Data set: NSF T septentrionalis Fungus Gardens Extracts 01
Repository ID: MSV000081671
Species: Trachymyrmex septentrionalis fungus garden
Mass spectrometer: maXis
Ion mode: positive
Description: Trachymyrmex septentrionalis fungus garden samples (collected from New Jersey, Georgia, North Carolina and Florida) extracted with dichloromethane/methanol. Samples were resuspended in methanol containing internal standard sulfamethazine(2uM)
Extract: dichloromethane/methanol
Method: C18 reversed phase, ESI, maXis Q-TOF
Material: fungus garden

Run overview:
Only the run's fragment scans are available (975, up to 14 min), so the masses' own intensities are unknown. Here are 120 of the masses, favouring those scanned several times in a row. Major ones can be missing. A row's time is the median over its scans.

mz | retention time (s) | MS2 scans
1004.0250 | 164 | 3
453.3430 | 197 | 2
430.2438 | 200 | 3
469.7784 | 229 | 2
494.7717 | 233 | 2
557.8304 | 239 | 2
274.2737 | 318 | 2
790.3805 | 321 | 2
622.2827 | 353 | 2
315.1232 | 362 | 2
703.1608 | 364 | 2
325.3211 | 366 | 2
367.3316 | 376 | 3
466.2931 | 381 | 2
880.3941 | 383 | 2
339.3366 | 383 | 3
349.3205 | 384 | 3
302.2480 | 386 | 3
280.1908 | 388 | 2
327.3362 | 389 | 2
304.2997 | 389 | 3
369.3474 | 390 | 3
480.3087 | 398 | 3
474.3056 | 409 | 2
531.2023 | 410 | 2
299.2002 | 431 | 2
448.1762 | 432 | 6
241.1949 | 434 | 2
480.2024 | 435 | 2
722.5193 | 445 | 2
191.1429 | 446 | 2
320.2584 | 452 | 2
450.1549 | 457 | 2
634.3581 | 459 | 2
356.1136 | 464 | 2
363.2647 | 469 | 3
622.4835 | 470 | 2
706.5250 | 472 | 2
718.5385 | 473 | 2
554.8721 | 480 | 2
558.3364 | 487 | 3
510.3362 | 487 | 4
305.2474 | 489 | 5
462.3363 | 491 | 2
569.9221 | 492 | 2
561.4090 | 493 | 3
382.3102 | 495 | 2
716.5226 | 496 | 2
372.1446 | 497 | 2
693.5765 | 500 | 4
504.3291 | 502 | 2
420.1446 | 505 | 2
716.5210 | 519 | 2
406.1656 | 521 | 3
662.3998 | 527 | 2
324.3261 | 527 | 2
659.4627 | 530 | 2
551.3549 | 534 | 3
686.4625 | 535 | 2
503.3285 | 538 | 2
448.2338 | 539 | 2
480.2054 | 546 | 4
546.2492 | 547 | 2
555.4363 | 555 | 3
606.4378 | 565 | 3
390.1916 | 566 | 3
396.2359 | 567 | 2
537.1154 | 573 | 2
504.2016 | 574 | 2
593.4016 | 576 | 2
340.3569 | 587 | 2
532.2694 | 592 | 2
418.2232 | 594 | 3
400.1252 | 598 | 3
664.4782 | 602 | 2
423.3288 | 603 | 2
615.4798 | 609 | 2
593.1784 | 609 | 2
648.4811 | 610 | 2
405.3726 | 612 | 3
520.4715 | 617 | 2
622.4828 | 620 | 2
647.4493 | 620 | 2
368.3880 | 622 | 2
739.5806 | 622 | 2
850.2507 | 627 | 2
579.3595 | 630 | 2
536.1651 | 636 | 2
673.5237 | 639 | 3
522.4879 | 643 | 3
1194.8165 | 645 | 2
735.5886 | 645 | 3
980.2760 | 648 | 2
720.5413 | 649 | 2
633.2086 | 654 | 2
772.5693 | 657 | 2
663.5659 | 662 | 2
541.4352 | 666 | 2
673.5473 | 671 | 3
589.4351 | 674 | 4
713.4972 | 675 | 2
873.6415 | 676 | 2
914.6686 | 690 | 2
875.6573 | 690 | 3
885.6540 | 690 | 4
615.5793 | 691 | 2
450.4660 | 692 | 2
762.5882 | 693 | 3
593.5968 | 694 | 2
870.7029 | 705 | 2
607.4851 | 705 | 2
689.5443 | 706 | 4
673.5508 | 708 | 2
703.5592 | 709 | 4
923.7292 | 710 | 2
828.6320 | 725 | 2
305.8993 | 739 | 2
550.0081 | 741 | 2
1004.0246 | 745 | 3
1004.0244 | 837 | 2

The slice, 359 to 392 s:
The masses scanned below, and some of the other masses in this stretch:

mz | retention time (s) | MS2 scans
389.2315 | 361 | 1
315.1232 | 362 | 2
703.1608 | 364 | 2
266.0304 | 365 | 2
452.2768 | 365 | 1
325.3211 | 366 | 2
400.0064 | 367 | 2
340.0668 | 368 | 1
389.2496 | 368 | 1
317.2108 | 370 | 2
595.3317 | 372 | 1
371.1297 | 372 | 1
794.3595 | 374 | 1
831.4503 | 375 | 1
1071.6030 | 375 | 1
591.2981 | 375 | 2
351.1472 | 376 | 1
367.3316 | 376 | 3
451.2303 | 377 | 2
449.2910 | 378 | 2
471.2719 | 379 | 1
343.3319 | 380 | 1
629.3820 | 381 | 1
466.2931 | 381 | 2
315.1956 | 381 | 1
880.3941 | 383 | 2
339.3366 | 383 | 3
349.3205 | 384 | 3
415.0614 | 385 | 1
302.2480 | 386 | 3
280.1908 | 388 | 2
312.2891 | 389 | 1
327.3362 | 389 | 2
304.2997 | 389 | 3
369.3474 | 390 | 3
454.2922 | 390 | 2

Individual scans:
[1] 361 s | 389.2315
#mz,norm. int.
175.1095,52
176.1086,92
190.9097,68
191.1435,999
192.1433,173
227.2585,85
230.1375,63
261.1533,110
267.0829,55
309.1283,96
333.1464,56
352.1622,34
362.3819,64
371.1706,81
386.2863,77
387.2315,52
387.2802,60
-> Tentative composition C23H33O5+.
Possible structures for C23H36O7 [M+H-2H2O]+ (probability):
C=CC1(C)CC(=O)C2(O)C(C)(O1)C(O)C(OC(=O)CC)C1C(C)(C)CCC(O)C12C, p=0.12
C=CC1(C)CC(=O)C2(O)C(C)(O1)C(OC(=O)CC)C(O)C1C(C)(C)CCC(O)C12C, p=0.06
C=CC1(C)CC(=O)C2(O)C(C)(O1)C(OC(C)=O)C(O)C1C(C)(C)CCC(OC)C12C, p=0.03
none of these, p=0.79
Annotated peaks:
191.1435 C13H19O+

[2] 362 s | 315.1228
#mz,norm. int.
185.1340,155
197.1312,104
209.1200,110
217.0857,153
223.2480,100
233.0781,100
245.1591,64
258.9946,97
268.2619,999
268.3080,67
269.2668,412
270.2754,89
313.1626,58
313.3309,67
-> Tentative composition C18H19O5+. A better scan would help confirm this. Much of the strong signal is not assigned to this ion.

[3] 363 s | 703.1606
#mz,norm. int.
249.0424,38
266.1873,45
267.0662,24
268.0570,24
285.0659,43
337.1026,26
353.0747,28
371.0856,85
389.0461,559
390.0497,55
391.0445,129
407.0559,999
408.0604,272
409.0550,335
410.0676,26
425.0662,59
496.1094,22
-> Candidate ion formulas, none certain: C31H31N2O17+ 0.08.

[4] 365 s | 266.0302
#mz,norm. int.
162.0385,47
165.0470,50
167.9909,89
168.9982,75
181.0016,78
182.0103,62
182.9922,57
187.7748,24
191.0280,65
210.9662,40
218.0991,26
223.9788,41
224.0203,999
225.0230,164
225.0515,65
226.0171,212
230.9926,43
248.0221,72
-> Precursor loses C2H2O to 224.0203. Candidate ion formulas, none certain: C12H12NO2S2+ 0.25.

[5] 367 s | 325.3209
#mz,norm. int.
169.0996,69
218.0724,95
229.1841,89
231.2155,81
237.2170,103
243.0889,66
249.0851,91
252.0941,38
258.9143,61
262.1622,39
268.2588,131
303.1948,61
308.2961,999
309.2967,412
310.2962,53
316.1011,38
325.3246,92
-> Ion formula C20H41N2O+; adduct and structure open.

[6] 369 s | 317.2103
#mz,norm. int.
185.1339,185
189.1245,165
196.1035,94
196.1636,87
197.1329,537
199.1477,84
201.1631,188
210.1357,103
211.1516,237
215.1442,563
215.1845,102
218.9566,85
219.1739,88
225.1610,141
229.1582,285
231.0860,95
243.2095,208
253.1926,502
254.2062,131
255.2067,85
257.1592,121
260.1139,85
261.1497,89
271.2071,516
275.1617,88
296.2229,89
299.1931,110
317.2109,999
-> Ion C20H29O3+, likely [M+H]+ of C20H28O3; structure open.

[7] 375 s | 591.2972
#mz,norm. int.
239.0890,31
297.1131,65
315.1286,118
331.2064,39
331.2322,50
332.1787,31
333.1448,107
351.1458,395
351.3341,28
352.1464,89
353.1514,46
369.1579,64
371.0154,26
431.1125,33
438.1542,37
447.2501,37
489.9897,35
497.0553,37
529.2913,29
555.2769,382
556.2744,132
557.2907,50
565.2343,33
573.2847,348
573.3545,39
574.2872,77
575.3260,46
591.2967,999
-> Precursor loses 2 H2O to 555.2769. Candidate ion formulas, none certain: C31H44N4NaO4S+ 0.09.

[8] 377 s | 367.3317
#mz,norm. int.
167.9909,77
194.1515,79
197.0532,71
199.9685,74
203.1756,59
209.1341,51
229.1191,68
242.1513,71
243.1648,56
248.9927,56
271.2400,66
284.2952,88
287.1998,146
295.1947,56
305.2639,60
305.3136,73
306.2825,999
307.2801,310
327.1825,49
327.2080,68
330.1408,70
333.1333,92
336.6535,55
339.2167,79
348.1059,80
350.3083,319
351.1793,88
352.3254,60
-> Ion C22H43N2O2+, likely [M+H]+ of C22H42N2O2; structure open. Much of the strong signal is not assigned to this ion.

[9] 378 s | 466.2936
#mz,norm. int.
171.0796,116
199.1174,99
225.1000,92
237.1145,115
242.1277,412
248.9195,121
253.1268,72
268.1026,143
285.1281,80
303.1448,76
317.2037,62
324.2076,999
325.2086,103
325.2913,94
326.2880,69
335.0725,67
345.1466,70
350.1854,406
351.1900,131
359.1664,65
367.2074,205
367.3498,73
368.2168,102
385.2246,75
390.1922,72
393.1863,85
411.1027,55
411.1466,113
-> Tentative composition C22H45NO7P+. A better scan would help confirm this.

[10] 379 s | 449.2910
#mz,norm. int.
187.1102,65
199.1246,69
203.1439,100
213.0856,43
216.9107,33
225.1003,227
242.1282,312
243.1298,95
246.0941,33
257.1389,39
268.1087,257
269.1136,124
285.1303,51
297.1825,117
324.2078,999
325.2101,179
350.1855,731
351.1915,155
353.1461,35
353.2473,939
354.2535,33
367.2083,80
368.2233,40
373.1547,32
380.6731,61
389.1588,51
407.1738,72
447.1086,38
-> [M+H]+ of C27H36N4O2; best candidate, uncertain: O=C(Nc1ccc(Cc2ccc(NC(=O)NC3CCCCC3)cc2)cc1)NC1CCCCC1.
Possible structures for C27H36N4O2 [M+H]+ (probability):
O=C(Nc1ccc(Cc2ccc(NC(=O)NC3CCCCC3)cc2)cc1)NC1CCCCC1, p=0.55
none of these, p=0.45
Annotated peaks:
242.1282 C14H16N3O+
268.1087 C15H14N3O2+
297.1825 C18H23N3O+•
350.1855 C21H24N3O2+
353.2473 C24H33O2+

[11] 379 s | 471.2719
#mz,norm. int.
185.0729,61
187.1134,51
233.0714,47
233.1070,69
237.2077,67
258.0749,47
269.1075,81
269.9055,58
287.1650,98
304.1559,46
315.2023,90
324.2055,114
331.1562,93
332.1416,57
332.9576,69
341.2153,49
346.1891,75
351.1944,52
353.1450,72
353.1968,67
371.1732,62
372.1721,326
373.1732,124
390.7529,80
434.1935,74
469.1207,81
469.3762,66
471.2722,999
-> Appears at about the same time as scan 10, and together they fit one molecule, C27H36N4O2, as [M+H]+ there and [M+Na]+ here. From this scan alone: Tentative composition C26H40NaO6+. A better scan would help confirm this.

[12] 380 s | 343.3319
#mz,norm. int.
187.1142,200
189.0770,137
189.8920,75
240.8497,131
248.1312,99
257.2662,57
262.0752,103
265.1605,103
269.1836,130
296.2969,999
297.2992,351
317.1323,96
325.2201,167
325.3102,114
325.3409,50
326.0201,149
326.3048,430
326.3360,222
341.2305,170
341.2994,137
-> Ion formula C20H43N2O2+; adduct and structure open. A better scan would help confirm this. Much of the strong signal is not assigned to this ion.

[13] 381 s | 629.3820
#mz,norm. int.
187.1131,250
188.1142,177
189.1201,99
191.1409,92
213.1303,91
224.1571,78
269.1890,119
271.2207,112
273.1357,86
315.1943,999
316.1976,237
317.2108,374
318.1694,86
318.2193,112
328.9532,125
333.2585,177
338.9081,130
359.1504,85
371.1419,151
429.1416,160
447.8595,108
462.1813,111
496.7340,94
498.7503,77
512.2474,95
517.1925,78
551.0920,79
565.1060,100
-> Ion formula C40H53O6+; adduct and structure open. A better scan would help confirm this.
Annotated peaks:
269.1890 C19H25O+
315.1943 C20H27O3+
317.2108 C20H29O3+
318.2193 C20H30O3+•
333.2585 C25H33+

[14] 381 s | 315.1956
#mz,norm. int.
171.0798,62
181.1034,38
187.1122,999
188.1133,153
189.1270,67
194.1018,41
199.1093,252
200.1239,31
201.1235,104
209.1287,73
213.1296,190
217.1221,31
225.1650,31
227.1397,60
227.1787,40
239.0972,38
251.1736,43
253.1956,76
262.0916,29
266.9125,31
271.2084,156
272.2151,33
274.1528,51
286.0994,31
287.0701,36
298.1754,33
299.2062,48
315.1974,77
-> Tentatively CC(C)c1ccc2c(c1)C(=O)CC1C(C)(C(=O)O)CCCC21C or a related isomer (C20H26O3, [M+H]+). Class: Prenol lipids.
Possible structures for C20H26O3 [M+H]+ (probability):
CC(C)c1ccc2c(c1)C(=O)CC1C(C)(C(=O)O)CCCC21C, p=0.43
none of these, p=0.57
Annotated peaks:
171.0798 C12H11O+
187.1122 C13H15O+
189.1270 C13H17O+
227.1787 C17H23+
253.1956 C19H25+
315.1974 precursor

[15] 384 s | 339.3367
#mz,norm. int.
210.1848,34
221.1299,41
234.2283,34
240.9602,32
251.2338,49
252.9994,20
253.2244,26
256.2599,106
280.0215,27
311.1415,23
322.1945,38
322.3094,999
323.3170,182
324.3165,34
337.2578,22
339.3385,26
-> Ion C21H43N2O+, likely [M+H]+ of C21H42N2O; structure open.
Annotated peaks:
322.3094 C21H40NO+
339.3385 precursor

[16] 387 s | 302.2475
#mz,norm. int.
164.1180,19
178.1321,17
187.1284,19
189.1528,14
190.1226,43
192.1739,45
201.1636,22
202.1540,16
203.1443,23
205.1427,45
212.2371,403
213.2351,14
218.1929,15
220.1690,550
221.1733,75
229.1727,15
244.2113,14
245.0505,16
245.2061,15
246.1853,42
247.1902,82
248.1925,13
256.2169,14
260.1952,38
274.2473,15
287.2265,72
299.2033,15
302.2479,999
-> Ion C20H32NO+, likely [M+H]+ of C20H31NO; structure open.

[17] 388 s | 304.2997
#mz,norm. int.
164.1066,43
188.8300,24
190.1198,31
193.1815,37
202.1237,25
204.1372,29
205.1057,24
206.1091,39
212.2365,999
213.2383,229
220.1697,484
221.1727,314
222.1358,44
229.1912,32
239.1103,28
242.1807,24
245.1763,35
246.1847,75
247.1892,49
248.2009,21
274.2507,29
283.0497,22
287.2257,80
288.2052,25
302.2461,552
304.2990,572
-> Tentatively Benzododecinium, CCCCCCCCCCCC[N+](C)(C)Cc1ccccc1 or a related isomer (C21H38N, [M]+).

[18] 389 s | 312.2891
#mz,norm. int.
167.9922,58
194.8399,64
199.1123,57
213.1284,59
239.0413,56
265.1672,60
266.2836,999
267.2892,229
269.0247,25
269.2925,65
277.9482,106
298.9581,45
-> Ion C19H38NO2+, likely [M+H]+ of C19H37NO2; structure open. Class: Carboxylic acids and derivatives.
Annotated peaks:
266.2836 C18H36N+

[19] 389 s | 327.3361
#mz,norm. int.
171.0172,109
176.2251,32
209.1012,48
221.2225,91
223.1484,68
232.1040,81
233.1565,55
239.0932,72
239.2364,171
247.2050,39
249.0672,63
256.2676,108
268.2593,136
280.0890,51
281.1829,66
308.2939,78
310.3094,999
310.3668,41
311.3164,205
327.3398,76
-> Ion C20H43N2O+, likely [M+H]+ of C20H42N2O; structure open. A better scan would help confirm this.
Possible structures for C20H42N2O [M+H]+ (probability):
N-(2-aminoethyl)octadecanamide, CCCCCCCCCCCCCCCCCC(=O)NCCN, p=0.12
palmitoylputrescine, CCCCCCCCCCCCCCCC(=O)NCCCCN, p=0.10
none of these, p=0.78
Annotated peaks:
239.2364 C16H31O+
310.3094 C20H40NO+
327.3398 precursor

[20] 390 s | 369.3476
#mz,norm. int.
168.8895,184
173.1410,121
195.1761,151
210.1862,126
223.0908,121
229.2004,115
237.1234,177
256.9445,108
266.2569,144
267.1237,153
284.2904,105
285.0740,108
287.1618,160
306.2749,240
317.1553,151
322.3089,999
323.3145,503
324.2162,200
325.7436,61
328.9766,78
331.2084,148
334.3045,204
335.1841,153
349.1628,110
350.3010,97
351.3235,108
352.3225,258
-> Tentative composition C22H45N2O2+. Much of the strong signal is not assigned to this ion.

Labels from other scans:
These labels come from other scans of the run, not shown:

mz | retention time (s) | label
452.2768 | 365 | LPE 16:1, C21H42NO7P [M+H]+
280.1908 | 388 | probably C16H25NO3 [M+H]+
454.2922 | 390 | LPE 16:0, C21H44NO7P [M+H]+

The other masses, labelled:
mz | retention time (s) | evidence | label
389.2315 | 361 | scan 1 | tentatively C23H33O5+
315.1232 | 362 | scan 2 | tentatively C18H19O5+ (the spectrum may be mixed)
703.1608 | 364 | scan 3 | unknown
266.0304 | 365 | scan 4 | unknown
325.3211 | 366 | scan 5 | probably C20H41N2O+
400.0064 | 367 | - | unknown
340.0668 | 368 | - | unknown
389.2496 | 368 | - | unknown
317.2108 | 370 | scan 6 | probably C20H28O3 [M+H]+
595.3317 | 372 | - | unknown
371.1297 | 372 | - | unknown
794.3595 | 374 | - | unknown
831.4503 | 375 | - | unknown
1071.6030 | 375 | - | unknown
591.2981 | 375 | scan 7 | unknown
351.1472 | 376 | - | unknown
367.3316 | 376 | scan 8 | probably C22H42N2O2 [M+H]+ (the spectrum may be mixed)
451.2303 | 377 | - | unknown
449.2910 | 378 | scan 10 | tentatively O=C(Nc1ccc(Cc2ccc(NC(=O)NC3CCCCC3)cc2)cc1)NC1CCCCC1, C27H36N4O2 [M+H]+, usually a lab contaminant
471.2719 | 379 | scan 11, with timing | tentatively C26H40NaO6+, though it may just be [M+Na]+ of the molecule that gives 449.2910 (C27H36N4O2), usually a lab contaminant
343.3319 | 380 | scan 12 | probably C20H43N2O2+ (the spectrum may be mixed)
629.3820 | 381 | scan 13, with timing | probably [2M+H]+ of the molecule that gives 315.1956 (tentatively CC(C)c1ccc2c(c1)C(=O)CC1C(C)(C(=O)O)CCCC21C or an isomer)
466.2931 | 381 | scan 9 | tentatively C22H45NO7P+
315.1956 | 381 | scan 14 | tentatively CC(C)c1ccc2c(c1)C(=O)CC1C(C)(C(=O)O)CCCC21C or an isomer, C20H26O3 [M+H]+
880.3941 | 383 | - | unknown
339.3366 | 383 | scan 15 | probably C21H42N2O [M+H]+
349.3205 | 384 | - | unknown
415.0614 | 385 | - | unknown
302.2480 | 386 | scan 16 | probably C20H31NO [M+H]+
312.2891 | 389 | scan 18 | probably C19H37NO2 [M+H]+
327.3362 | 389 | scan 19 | probably C20H42N2O [M+H]+
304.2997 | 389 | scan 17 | tentatively Benzododecinium or an isomer, C21H38N [M]+, usually a lab contaminant
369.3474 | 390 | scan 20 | tentatively C22H45N2O2+ (the spectrum may be mixed)

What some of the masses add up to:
- At 381 s, 2 masses probably come from one molecule, tentatively CC(C)c1ccc2c(c1)C(=O)CC1C(C)(C(=O)O)CCCC21C or an isomer (C20H26O3): 315.1956 [M+H]+ and 629.3820 [2M+H]+.